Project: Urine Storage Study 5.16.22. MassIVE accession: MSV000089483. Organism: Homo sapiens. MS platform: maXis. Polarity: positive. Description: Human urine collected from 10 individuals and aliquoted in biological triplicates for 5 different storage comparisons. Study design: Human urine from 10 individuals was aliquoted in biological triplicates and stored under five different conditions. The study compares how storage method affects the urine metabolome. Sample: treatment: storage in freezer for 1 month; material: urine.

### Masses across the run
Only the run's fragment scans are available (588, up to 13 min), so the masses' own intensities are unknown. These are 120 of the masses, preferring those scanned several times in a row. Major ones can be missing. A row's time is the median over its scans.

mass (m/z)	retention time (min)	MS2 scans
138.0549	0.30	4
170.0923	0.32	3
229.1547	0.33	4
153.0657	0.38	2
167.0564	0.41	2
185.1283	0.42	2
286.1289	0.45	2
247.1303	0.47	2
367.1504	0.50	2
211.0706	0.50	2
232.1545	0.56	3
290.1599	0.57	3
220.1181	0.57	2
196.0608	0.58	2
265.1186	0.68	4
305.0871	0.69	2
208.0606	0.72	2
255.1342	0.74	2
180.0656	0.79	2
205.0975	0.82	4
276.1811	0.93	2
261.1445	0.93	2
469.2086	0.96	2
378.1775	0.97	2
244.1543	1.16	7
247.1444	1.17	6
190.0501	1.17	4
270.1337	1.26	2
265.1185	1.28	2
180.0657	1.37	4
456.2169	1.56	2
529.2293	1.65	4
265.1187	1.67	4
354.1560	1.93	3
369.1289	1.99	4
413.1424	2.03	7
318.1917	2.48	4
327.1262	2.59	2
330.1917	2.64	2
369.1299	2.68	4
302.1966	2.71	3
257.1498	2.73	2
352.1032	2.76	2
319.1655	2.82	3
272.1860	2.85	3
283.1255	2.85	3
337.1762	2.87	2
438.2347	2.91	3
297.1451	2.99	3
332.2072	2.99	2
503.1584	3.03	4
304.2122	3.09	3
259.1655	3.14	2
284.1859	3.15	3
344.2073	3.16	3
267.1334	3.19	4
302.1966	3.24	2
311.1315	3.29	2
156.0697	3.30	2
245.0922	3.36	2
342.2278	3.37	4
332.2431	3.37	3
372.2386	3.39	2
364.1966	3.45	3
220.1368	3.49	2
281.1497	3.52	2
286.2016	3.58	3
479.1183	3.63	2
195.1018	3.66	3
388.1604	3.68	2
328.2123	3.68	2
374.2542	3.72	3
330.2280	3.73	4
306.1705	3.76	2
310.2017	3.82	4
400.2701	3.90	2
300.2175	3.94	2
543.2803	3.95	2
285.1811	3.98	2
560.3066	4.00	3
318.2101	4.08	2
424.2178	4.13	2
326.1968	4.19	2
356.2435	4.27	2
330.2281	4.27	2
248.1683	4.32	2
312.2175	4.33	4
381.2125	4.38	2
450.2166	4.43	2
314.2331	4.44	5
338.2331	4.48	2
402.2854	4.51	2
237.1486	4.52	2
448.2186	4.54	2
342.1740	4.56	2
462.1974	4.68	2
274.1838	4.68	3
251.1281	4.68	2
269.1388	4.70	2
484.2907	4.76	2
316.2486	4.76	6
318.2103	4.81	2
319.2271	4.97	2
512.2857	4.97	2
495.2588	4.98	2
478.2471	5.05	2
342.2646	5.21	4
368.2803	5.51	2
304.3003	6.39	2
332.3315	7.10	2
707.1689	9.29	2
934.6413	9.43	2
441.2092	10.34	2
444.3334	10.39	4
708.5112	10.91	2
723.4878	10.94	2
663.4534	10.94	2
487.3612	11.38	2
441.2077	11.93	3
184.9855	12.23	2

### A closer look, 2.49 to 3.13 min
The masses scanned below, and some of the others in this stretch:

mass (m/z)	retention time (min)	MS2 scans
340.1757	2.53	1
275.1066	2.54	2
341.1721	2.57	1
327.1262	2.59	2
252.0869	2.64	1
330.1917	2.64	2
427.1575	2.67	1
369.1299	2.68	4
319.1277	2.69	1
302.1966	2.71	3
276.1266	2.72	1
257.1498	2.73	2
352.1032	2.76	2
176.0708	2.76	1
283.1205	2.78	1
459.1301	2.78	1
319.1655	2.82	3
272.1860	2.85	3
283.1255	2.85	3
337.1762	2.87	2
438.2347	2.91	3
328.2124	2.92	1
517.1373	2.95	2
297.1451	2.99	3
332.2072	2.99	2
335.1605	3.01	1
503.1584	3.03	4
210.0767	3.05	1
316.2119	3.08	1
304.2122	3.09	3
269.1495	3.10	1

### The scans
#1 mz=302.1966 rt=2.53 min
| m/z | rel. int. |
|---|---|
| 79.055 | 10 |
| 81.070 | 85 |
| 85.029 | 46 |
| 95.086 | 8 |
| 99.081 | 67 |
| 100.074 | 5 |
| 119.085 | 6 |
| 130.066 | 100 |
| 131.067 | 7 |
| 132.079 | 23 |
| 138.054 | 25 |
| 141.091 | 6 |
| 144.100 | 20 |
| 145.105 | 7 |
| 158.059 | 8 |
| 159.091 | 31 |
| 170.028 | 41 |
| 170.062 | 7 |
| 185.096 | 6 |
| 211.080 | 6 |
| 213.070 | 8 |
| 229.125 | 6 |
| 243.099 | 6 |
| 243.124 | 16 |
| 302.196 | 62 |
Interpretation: C15H28NO5+; most likely C15H27NO5 as [M+H]+. No structure assigned. A better scan would help confirm this. (p = 0.85).
Chance of each structure for C15H27NO5 [M+H]+:
- 0.11 CC1CCCC(CC(=O)OC(CC(=O)[O-])C[N+](C)(C)C)O1 (in silico)
- 0.03 CCC1CCC(CC(=O)OC(CC(=O)[O-])C[N+](C)(C)C)O1 (in silico)
- 0.86 other
Peak assignments:
- m/z 79.055 C6H7+
- m/z 81.070 C6H9+
- m/z 85.029 C4H5O2+
- m/z 95.086 C7H11+
- m/z 99.081 C6H11O+
- m/z 119.085 C9H11+
- m/z 130.066 C9H8N+
- m/z 138.054 C7H8NO2+
- m/z 141.091 C8H13O2+
- m/z 158.059 C10H8NO+
- m/z 185.096 C13H13O+
- m/z 302.196 precursor

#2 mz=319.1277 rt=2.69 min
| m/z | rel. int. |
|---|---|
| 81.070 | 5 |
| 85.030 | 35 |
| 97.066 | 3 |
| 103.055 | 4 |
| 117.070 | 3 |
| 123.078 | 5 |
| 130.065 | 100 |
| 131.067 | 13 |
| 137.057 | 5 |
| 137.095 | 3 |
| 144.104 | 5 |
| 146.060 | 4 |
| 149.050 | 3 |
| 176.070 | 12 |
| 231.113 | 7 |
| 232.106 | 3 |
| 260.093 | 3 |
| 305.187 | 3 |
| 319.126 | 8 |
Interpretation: Tentative composition C14H20N2NaO5+. Another ion of the same compound would help confirm this. (p = 0.65).
Peak assignments:
- m/z 81.070 C6H9+
- m/z 123.078 C6H12NaO+
- m/z 130.065 C9H8N+
- m/z 137.057 C6H10NaO2+
- m/z 176.070 C10H10NO2+
- m/z 231.113 C13H15N2O2+
- m/z 319.126 precursor

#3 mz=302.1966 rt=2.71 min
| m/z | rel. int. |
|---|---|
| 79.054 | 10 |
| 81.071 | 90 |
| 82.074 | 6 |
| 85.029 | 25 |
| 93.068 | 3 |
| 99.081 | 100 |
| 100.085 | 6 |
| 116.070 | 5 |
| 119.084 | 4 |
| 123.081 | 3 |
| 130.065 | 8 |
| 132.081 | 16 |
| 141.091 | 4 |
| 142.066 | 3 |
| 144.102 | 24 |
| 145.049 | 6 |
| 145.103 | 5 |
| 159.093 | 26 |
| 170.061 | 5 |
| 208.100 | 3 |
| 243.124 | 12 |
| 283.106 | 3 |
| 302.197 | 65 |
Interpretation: C15H28NO5+; most likely C15H27NO5 as [M+H]+. No structure assigned. (p = 0.71).
Peak assignments:
- m/z 79.054 C6H7+
- m/z 81.071 C6H9+
- m/z 85.029 C4H5O2+
- m/z 99.081 C6H11O+
- m/z 116.070 C5H10NO2+
- m/z 130.065 C9H8N+
- m/z 132.081 C9H10N+
- m/z 144.102 C7H14NO2+
- m/z 145.049 C6H9O4+
- m/z 302.197 precursor

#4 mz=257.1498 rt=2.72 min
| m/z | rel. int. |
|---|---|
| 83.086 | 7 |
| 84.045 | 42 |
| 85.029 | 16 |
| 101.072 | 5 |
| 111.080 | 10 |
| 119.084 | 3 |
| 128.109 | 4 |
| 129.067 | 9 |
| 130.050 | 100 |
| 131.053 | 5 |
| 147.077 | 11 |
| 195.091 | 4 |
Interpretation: C12H21N2O4+; most likely C12H20N2O4 as [M+H]+. No structure assigned. (p = 0.71).
Chance of each structure for C12H20N2O4 [M+H]+:
- 0.17 N(2)-[(2E)-3-methylhex-2-enoyl]-glutamine, CCCC(C)=CC(=O)NC(CCC(N)=O)C(=O)O
- 0.06 5-amino-2-(hept-2-enoylamino)-5-oxopentanoic acid, CCCCC=CC(=O)NC(CCC(N)=O)C(=O)O (in silico)
- 0.77 other
Peak assignments:
- m/z 83.086 C6H11+
- m/z 84.045 C4H6NO+
- m/z 85.029 C4H5O2+
- m/z 101.072 C4H9N2O+
- m/z 111.080 C7H11O+
- m/z 130.050 C5H8NO3+
- m/z 147.077 C5H11N2O3+

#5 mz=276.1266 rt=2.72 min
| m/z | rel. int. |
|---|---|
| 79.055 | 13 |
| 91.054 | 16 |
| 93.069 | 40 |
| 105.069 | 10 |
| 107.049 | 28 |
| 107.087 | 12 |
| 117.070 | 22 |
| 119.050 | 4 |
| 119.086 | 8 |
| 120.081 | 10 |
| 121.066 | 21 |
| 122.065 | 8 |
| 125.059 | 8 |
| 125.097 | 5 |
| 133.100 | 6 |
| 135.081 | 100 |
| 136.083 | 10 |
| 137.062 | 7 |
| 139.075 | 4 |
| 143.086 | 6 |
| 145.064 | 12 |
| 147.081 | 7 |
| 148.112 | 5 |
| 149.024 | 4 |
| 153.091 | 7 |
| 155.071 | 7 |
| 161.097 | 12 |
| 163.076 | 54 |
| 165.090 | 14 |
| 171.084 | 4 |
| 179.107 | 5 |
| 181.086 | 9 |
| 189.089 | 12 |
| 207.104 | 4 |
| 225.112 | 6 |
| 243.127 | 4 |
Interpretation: Tentative composition C12H22NO4S+. (p = 0.66).
Peak assignments:
- m/z 79.055 C6H7+
- m/z 91.054 C7H7+
- m/z 93.069 C7H9+
- m/z 105.069 C8H9+
- m/z 107.049 C7H7O+
- m/z 117.070 C9H9+
- m/z 119.050 C8H7O+
- m/z 119.086 C9H11+
- m/z 121.066 C8H9O+
- m/z 125.059 C7H9O2+
- m/z 125.097 C8H13O+
- m/z 135.081 C9H11O+
- m/z 139.075 C8H11O2+
- m/z 143.086 C11H11+
- m/z 145.064 C10H9O+
- m/z 147.081 C10H11O+
- m/z 149.024 C8H5O3+
- m/z 153.091 C9H13O2+
- m/z 161.097 C11H13O+
- m/z 163.076 C10H11O2+
- m/z 165.090 C10H13O2+
- m/z 171.084 C9H15OS+
- m/z 179.107 C11H15O2+
- m/z 181.086 C10H13O3+
- m/z 207.104 C9H19O3S+ (loss of C3H3NO)
- m/z 225.112 C12H17O4+

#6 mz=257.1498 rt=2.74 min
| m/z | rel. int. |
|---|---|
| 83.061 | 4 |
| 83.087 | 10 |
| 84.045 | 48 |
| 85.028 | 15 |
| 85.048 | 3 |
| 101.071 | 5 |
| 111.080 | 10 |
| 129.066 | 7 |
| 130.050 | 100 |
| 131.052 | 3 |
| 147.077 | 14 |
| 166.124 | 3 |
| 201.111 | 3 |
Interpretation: C12H21N2O4+; most likely C12H20N2O4 as [M+H]+. No structure assigned. (p = 0.71).
Chance of each structure for C12H20N2O4 [M+H]+:
- 0.17 N(2)-[(2E)-3-methylhex-2-enoyl]-glutamine, CCCC(C)=CC(=O)NC(CCC(N)=O)C(=O)O
- 0.06 5-amino-2-(hept-2-enoylamino)-5-oxopentanoic acid, CCCCC=CC(=O)NC(CCC(N)=O)C(=O)O (in silico)
- 0.77 other
Peak assignments:
- m/z 83.061 C4H7N2+
- m/z 84.045 C4H6NO+
- m/z 85.028 C4H5O2+
- m/z 101.071 C4H9N2O+
- m/z 111.080 C7H11O+
- m/z 129.066 C5H9N2O2+
- m/z 130.050 C5H8NO3+
- m/z 147.077 C5H11N2O3+

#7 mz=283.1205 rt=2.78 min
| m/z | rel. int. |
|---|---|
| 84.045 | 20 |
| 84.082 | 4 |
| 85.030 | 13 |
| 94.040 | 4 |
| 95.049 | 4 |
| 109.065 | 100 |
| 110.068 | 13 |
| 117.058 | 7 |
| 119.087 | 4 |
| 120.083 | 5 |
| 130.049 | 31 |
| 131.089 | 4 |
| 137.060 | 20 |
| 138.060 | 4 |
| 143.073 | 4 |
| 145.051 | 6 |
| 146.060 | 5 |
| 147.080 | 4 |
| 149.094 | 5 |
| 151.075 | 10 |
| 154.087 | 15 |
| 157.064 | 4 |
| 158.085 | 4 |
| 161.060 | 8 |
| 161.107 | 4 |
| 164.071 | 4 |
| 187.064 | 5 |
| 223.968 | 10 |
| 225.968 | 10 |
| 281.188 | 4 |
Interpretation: By mass alone: 145.051 C7H5N4+, 137.060 C8H9O2+, 109.065 C7H9O+.

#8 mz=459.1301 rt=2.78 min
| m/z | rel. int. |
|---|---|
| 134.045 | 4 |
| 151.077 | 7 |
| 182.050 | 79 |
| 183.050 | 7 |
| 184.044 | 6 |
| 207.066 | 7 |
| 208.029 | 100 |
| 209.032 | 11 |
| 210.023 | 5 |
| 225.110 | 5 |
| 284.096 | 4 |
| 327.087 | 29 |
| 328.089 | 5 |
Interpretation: [M+H]+ of C16H22N6O8S, probably CSc1nc(NC(=O)NC(C(=O)O)C(C)O)c2ncn(C3OC(CO)C(O)C3O)c2n1. (p = 0.72). Class: Purine nucleosides.
Chance of each structure for C16H22N6O8S [M+H]+:
- 0.72 CSc1nc(NC(=O)NC(C(=O)O)C(C)O)c2ncn(C3OC(CO)C(O)C3O)c2n1
- 0.28 other
Peak assignments:
- m/z 134.045 C4H8NO4+
- m/z 182.050 C6H8N5S+
- m/z 208.029 C7H6N5OS+
- m/z 210.023 C9H8NO3S+
- m/z 225.110 C8H13N6O2+
- m/z 327.087 C11H15N6O4S+ (*n1cnc2c(NC(=O)NC(C(=O)O)C(C)O)nc(SC)nc21)

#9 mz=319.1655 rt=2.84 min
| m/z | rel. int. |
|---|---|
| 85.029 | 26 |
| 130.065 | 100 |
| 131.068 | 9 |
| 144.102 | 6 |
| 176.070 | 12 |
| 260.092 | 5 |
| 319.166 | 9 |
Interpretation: Tentatively C[N+](C)(C)CC(CC(=O)[O-])OC(=O)Cc1c[nH]c2ccccc12 (C17H22N2O4, [M+H]+). (p = 0.64).
Chance of each structure for C17H22N2O4 [M+H]+:
- 0.64 C[N+](C)(C)CC(CC(=O)[O-])OC(=O)Cc1c[nH]c2ccccc12
- 0.36 other
Peak assignments:
- m/z 85.029 C4H5O2+
- m/z 130.065 C9H8N+
- m/z 144.102 C7H14NO2+
- m/z 176.070 C10H10NO2+
- m/z 260.092 C14H14NO4+ (loss of C3H9N)
- m/z 319.166 precursor

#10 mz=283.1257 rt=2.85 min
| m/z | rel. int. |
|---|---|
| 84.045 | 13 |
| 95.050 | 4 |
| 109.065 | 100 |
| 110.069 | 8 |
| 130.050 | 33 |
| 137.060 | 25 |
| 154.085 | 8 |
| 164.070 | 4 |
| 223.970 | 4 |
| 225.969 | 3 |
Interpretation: By mass alone: 130.050 C5H8NO3+, 109.065 C7H9O+, 84.045 C4H6NO+.

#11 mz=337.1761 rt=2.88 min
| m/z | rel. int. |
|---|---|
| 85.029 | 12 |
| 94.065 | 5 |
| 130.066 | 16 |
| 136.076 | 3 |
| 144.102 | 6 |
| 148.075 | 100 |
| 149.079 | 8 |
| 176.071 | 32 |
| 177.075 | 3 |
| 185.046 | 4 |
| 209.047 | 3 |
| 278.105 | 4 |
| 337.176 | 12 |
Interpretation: Tentative composition C17H25N2O5+. (p = 0.66).
Chance of each structure for C17H24N2O5 [M+H]+:
- 0.14 C[N+](C)(C)CC(CC(=O)[O-])OC(=O)CCC(=O)Nc1ccccc1 (in silico)
- 0.86 other
Peak assignments:
- m/z 85.029 C4H5O2+
- m/z 94.065 C6H8N+
- m/z 130.066 C9H8N+
- m/z 144.102 C7H14NO2+
- m/z 148.075 C9H10NO+
- m/z 176.071 C10H10NO2+
- m/z 337.176 precursor

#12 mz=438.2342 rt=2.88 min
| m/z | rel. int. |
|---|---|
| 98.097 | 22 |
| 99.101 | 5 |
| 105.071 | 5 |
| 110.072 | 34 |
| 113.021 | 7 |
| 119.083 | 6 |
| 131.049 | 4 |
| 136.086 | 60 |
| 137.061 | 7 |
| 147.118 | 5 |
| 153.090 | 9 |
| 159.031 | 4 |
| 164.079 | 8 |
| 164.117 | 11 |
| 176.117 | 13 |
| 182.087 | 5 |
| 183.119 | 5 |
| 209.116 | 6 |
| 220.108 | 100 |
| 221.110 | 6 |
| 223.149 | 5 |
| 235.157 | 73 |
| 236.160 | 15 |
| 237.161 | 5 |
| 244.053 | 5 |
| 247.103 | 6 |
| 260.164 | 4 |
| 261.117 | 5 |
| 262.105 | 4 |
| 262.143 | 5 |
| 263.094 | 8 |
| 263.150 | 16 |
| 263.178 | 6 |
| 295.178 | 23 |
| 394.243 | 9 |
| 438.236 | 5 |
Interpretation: By mass alone: 110.072 C5H8N3+, 98.097 C6H12N+. Commonly read as 110.072 (histidine immonium), though other structures fit.

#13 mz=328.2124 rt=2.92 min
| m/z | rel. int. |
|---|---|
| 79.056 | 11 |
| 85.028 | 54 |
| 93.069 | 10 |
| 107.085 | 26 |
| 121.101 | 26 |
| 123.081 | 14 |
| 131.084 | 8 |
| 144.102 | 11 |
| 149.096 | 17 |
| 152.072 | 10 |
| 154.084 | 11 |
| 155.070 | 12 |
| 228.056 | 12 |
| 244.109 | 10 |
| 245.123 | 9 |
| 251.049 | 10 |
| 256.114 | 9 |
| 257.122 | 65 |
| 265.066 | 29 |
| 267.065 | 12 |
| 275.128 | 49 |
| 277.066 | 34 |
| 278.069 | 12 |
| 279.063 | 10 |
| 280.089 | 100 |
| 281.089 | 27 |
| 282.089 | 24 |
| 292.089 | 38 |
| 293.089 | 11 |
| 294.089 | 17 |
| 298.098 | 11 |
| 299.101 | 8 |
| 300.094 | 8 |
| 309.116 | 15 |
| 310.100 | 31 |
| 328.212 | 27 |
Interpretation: acylcarnitine; CAR 10:2;O; C17H29NO5; [M+H]+.
Peak assignments:
- m/z 85.028 C4H5O2+
- m/z 93.069 C7H9+
- m/z 107.085 C8H11+
- m/z 121.101 C9H13+
- m/z 123.081 C8H11O+
- m/z 144.102 C7H14NO2+
- m/z 149.096 C10H13O+
- m/z 155.070 C8H11O3+
- m/z 328.212 precursor

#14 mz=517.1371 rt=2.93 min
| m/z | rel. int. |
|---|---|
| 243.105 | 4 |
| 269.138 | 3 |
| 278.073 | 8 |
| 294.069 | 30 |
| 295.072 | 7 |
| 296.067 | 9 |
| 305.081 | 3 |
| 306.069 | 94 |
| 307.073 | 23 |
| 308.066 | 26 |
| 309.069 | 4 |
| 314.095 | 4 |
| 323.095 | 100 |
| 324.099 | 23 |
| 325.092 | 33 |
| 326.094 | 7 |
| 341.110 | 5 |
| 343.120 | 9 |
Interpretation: Tentative composition C25H26ClN2O8+. (p = 0.66).
Peak assignments:
- m/z 278.073 C18H13ClN+
- m/z 294.069 C18H13ClNO+
- m/z 306.069 C19H13ClNO+
- m/z 308.066 C12H17ClO7+•
- m/z 323.095 C19H16ClN2O+
- m/z 325.092 C15H17O8+
- m/z 341.110 C24H18Cl+
- m/z 343.120 C19H20ClN2O2+

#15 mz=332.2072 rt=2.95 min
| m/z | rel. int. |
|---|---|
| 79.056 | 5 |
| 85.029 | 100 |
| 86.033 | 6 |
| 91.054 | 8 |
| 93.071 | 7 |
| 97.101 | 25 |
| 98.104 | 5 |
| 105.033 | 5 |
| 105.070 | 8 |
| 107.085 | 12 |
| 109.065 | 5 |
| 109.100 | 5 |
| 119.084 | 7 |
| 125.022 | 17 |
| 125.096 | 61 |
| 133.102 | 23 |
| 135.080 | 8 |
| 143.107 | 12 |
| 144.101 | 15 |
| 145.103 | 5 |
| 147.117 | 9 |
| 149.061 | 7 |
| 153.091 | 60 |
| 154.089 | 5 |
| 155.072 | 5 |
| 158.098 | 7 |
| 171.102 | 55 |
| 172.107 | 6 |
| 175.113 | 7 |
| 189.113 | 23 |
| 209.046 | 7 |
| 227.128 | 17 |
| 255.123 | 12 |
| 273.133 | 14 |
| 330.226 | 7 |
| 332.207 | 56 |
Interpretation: acylcarnitine; CAR 9:1;O2; C16H29NO6; [M+H]+.
Peak assignments:
- m/z 85.029 C4H5O2+
- m/z 91.054 C7H7+
- m/z 97.101 C7H13+
- m/z 105.033 C7H5O+
- m/z 105.070 C8H9+
- m/z 107.085 C8H11+
- m/z 109.065 C7H9O+
- m/z 125.096 C8H13O+
- m/z 133.102 C10H13+
- m/z 135.080 C9H11O+
- m/z 143.107 C8H15O2+
- m/z 147.117 C11H15+
- m/z 153.091 C9H13O2+
- m/z 171.102 C9H15O3+
- m/z 189.113 C9H17O4+
- m/z 227.128 C12H19O4+
- m/z 255.123 C13H19O5+
- m/z 273.133 C13H21O6+ (loss of C3H9N)
- m/z 332.207 precursor

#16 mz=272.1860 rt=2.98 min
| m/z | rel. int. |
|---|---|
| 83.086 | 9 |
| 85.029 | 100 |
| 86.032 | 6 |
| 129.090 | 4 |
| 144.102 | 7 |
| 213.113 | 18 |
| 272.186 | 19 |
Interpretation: acylcarnitine; CAR 7:1; C14H25NO4; [M+H]+.
Peak assignments:
- m/z 83.086 C6H11+
- m/z 85.029 C4H5O2+
- m/z 129.090 C7H13O2+
- m/z 144.102 C7H14NO2+
- m/z 213.113 C11H17O4+ (loss of C3H9N)
- m/z 272.186 precursor

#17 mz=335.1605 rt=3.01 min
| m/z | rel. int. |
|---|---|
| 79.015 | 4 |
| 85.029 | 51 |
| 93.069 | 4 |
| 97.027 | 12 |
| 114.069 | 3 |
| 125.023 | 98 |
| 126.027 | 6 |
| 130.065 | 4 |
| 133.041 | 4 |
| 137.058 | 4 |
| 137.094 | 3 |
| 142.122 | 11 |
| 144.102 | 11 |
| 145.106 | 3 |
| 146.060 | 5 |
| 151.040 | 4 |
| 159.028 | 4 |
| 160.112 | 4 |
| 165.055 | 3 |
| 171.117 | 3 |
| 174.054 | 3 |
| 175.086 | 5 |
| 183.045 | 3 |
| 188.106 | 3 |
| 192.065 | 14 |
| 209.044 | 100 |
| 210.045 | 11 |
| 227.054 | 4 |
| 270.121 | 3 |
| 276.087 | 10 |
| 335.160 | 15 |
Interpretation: C17H23N2O5+; most likely C17H22N2O5 as [M+H]+. No structure assigned. (p = 0.72).
Peak assignments:
- m/z 85.029 C4H5O2+
- m/z 125.023 C6H5O3+
- m/z 130.065 C9H8N+
- m/z 142.122 C8H16NO+
- m/z 144.102 C7H14NO2+
- m/z 146.060 C9H8NO+
- m/z 151.040 C8H7O3+
- m/z 160.112 C11H14N+
- m/z 175.086 C10H11N2O+
- m/z 192.065 C10H10NO3+
- m/z 209.044 C10H9O5+
- m/z 276.087 C14H14NO5+ (loss of C3H9N)
- m/z 335.160 precursor

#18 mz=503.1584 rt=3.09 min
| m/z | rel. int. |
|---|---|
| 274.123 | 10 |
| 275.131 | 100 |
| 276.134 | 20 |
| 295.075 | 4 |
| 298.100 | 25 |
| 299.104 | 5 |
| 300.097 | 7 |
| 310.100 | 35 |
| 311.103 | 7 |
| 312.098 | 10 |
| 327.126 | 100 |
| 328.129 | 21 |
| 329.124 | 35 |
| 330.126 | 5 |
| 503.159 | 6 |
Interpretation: Tentatively O=C(O)C1OC(Oc2cnc3c(c2)CCc2cc(Cl)ccc2C3=C2CCNCC2)C(O)C(O)C1O or a related isomer (C25H27ClN2O7, [M+H]+). (p = 0.54).
Peak assignments:
- m/z 274.123 C19H16NO+
- m/z 275.131 C16H20ClN2+
- m/z 298.100 C18H17ClNO+
- m/z 310.100 C19H17ClNO+
- m/z 327.126 C19H20ClN2O+
- m/z 503.159 precursor

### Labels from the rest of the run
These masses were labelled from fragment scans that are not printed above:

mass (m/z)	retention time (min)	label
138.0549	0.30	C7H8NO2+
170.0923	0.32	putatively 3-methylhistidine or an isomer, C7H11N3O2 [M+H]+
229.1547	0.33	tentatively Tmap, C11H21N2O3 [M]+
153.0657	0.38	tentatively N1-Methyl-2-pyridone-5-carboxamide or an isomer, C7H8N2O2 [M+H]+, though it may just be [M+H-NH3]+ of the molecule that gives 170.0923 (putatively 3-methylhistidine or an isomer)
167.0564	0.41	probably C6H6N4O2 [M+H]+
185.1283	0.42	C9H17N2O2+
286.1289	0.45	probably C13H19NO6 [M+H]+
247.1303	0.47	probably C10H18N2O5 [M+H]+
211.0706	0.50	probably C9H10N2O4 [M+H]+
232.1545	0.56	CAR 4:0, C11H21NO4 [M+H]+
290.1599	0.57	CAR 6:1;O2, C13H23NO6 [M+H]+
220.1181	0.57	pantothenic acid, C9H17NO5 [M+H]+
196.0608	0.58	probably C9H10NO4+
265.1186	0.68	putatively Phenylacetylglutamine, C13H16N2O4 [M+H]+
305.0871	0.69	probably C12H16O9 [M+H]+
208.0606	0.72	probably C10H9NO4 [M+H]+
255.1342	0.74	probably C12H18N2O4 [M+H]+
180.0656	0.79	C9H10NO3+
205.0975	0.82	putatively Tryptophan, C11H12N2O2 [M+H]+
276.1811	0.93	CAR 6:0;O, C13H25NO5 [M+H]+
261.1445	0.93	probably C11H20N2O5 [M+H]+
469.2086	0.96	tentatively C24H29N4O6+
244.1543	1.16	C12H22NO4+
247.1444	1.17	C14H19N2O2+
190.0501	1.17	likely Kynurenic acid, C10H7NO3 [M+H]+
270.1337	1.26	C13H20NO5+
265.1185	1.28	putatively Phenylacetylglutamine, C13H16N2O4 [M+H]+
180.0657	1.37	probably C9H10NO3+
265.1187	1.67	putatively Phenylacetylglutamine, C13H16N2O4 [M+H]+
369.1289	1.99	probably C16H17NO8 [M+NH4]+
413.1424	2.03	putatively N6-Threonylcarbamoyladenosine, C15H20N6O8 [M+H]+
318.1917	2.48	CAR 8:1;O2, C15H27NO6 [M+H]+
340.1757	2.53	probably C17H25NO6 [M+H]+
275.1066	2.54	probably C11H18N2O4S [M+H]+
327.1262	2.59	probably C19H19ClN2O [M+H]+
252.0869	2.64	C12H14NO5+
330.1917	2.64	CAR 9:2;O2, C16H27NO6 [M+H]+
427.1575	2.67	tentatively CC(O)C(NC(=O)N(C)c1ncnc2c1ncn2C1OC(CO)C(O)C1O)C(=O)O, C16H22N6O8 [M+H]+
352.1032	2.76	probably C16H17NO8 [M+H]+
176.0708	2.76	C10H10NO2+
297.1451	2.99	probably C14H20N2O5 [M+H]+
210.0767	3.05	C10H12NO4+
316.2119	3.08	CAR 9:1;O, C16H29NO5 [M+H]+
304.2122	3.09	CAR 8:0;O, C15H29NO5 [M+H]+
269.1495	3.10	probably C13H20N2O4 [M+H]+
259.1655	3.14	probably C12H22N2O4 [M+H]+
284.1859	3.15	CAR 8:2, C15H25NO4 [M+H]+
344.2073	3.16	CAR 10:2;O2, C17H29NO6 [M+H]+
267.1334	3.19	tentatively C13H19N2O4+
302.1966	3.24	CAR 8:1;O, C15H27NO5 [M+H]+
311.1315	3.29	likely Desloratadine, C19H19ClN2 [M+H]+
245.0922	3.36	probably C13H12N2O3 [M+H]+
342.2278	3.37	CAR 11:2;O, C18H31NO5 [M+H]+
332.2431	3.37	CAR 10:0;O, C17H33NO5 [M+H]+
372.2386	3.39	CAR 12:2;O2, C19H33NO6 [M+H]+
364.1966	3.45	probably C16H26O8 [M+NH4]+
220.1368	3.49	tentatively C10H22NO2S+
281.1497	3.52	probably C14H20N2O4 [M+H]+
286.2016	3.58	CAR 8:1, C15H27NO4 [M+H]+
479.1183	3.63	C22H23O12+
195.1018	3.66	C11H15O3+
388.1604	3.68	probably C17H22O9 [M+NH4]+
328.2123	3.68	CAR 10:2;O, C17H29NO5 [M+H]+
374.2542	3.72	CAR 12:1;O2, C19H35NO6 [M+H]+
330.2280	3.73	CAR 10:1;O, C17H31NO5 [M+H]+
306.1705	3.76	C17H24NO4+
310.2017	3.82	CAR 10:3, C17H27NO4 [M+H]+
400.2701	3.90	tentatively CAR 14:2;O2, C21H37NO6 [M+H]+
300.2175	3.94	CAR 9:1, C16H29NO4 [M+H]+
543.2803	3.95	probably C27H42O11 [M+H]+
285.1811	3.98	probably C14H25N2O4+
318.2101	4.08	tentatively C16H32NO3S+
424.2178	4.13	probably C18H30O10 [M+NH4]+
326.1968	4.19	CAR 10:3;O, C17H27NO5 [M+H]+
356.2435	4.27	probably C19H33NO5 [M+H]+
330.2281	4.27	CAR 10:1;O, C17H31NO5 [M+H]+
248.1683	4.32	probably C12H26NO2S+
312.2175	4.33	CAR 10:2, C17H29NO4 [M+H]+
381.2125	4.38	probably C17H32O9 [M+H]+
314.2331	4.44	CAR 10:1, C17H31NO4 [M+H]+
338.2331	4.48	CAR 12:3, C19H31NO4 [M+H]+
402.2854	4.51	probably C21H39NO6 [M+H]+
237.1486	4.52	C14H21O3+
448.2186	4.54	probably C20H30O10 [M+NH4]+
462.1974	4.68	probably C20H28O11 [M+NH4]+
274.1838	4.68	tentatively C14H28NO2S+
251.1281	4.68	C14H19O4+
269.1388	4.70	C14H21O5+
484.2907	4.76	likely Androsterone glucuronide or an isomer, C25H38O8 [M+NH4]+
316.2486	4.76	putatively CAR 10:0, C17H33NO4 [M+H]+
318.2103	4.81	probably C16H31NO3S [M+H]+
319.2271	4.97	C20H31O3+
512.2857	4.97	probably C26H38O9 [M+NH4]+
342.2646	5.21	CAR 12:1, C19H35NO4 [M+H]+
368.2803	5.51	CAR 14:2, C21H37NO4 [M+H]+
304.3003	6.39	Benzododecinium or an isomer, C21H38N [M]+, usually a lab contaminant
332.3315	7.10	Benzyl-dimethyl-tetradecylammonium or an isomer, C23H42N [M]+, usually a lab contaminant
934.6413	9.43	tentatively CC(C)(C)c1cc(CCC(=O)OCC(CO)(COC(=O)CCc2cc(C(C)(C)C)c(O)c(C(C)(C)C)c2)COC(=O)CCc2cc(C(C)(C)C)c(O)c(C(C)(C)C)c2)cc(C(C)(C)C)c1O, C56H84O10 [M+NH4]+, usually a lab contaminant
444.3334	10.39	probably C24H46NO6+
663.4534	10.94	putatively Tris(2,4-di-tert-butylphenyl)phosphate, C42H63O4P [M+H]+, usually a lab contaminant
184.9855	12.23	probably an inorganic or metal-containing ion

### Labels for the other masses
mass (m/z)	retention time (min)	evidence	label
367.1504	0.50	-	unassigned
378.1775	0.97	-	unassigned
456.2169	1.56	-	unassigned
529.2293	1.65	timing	probably [2M+H]+ of the molecule that gives 265.1187 (putatively Phenylacetylglutamine)
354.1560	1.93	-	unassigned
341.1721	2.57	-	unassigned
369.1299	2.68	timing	probably [M+NH4]+ of the molecule that gives 352.1032 (C16H17NO8)
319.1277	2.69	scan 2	tentatively C14H20N2NaO5+
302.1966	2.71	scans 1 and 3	probably C15H27NO5 [M+H]+
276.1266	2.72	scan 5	tentatively C12H22NO4S+
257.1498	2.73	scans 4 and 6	probably C12H20N2O4 [M+H]+
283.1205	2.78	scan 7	unassigned
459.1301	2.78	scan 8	likely CSc1nc(NC(=O)NC(C(=O)O)C(C)O)c2ncn(C3OC(CO)C(O)C3O)c2n1, C16H22N6O8S [M+H]+
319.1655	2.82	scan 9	tentatively C[N+](C)(C)CC(CC(=O)[O-])OC(=O)Cc1c[nH]c2ccccc12, C17H22N2O4 [M+H]+
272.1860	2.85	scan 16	CAR 7:1, C14H25NO4 [M+H]+
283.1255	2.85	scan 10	unassigned
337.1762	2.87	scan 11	tentatively C17H25N2O5+
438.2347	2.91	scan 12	unassigned
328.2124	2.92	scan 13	CAR 10:2;O, C17H29NO5 [M+H]+
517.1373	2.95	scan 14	tentatively C25H26ClN2O8+
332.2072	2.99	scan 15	CAR 9:1;O2, C16H29NO6 [M+H]+
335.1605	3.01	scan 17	probably C17H22N2O5 [M+H]+
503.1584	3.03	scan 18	tentatively O=C(O)C1OC(Oc2cnc3c(c2)CCc2cc(Cl)ccc2C3=C2CCNCC2)C(O)C(O)C1O or an isomer, C25H27ClN2O7 [M+H]+
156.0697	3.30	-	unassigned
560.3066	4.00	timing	probably [M+NH4]+ of the molecule that gives 543.2803 (C27H42O11)
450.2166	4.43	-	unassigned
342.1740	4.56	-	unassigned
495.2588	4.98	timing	probably [M+H]+ of the molecule that gives 512.2857 (C26H38O9)
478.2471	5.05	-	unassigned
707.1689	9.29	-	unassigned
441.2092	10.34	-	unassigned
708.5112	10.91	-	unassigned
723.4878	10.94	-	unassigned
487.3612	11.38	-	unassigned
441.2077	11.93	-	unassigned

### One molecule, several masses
- At 1.67 min, 2 masses probably come from one molecule, putatively Phenylacetylglutamine (C13H16N2O4): 265.1187 [M+H]+ and 529.2293 [2M+H]+.
- At 2.76 min, 2 masses probably come from one molecule, C16H17NO8: 352.1032 [M+H]+ and 369.1299 [M+NH4]+.
- At 3.95 min, 2 masses probably come from one molecule, C27H42O11: 543.2803 [M+H]+ and 560.3066 [M+NH4]+.
- At 4.97 min, 2 masses probably come from one molecule, C26H38O9: 512.2857 [M+NH4]+ and 495.2588 [M+H]+.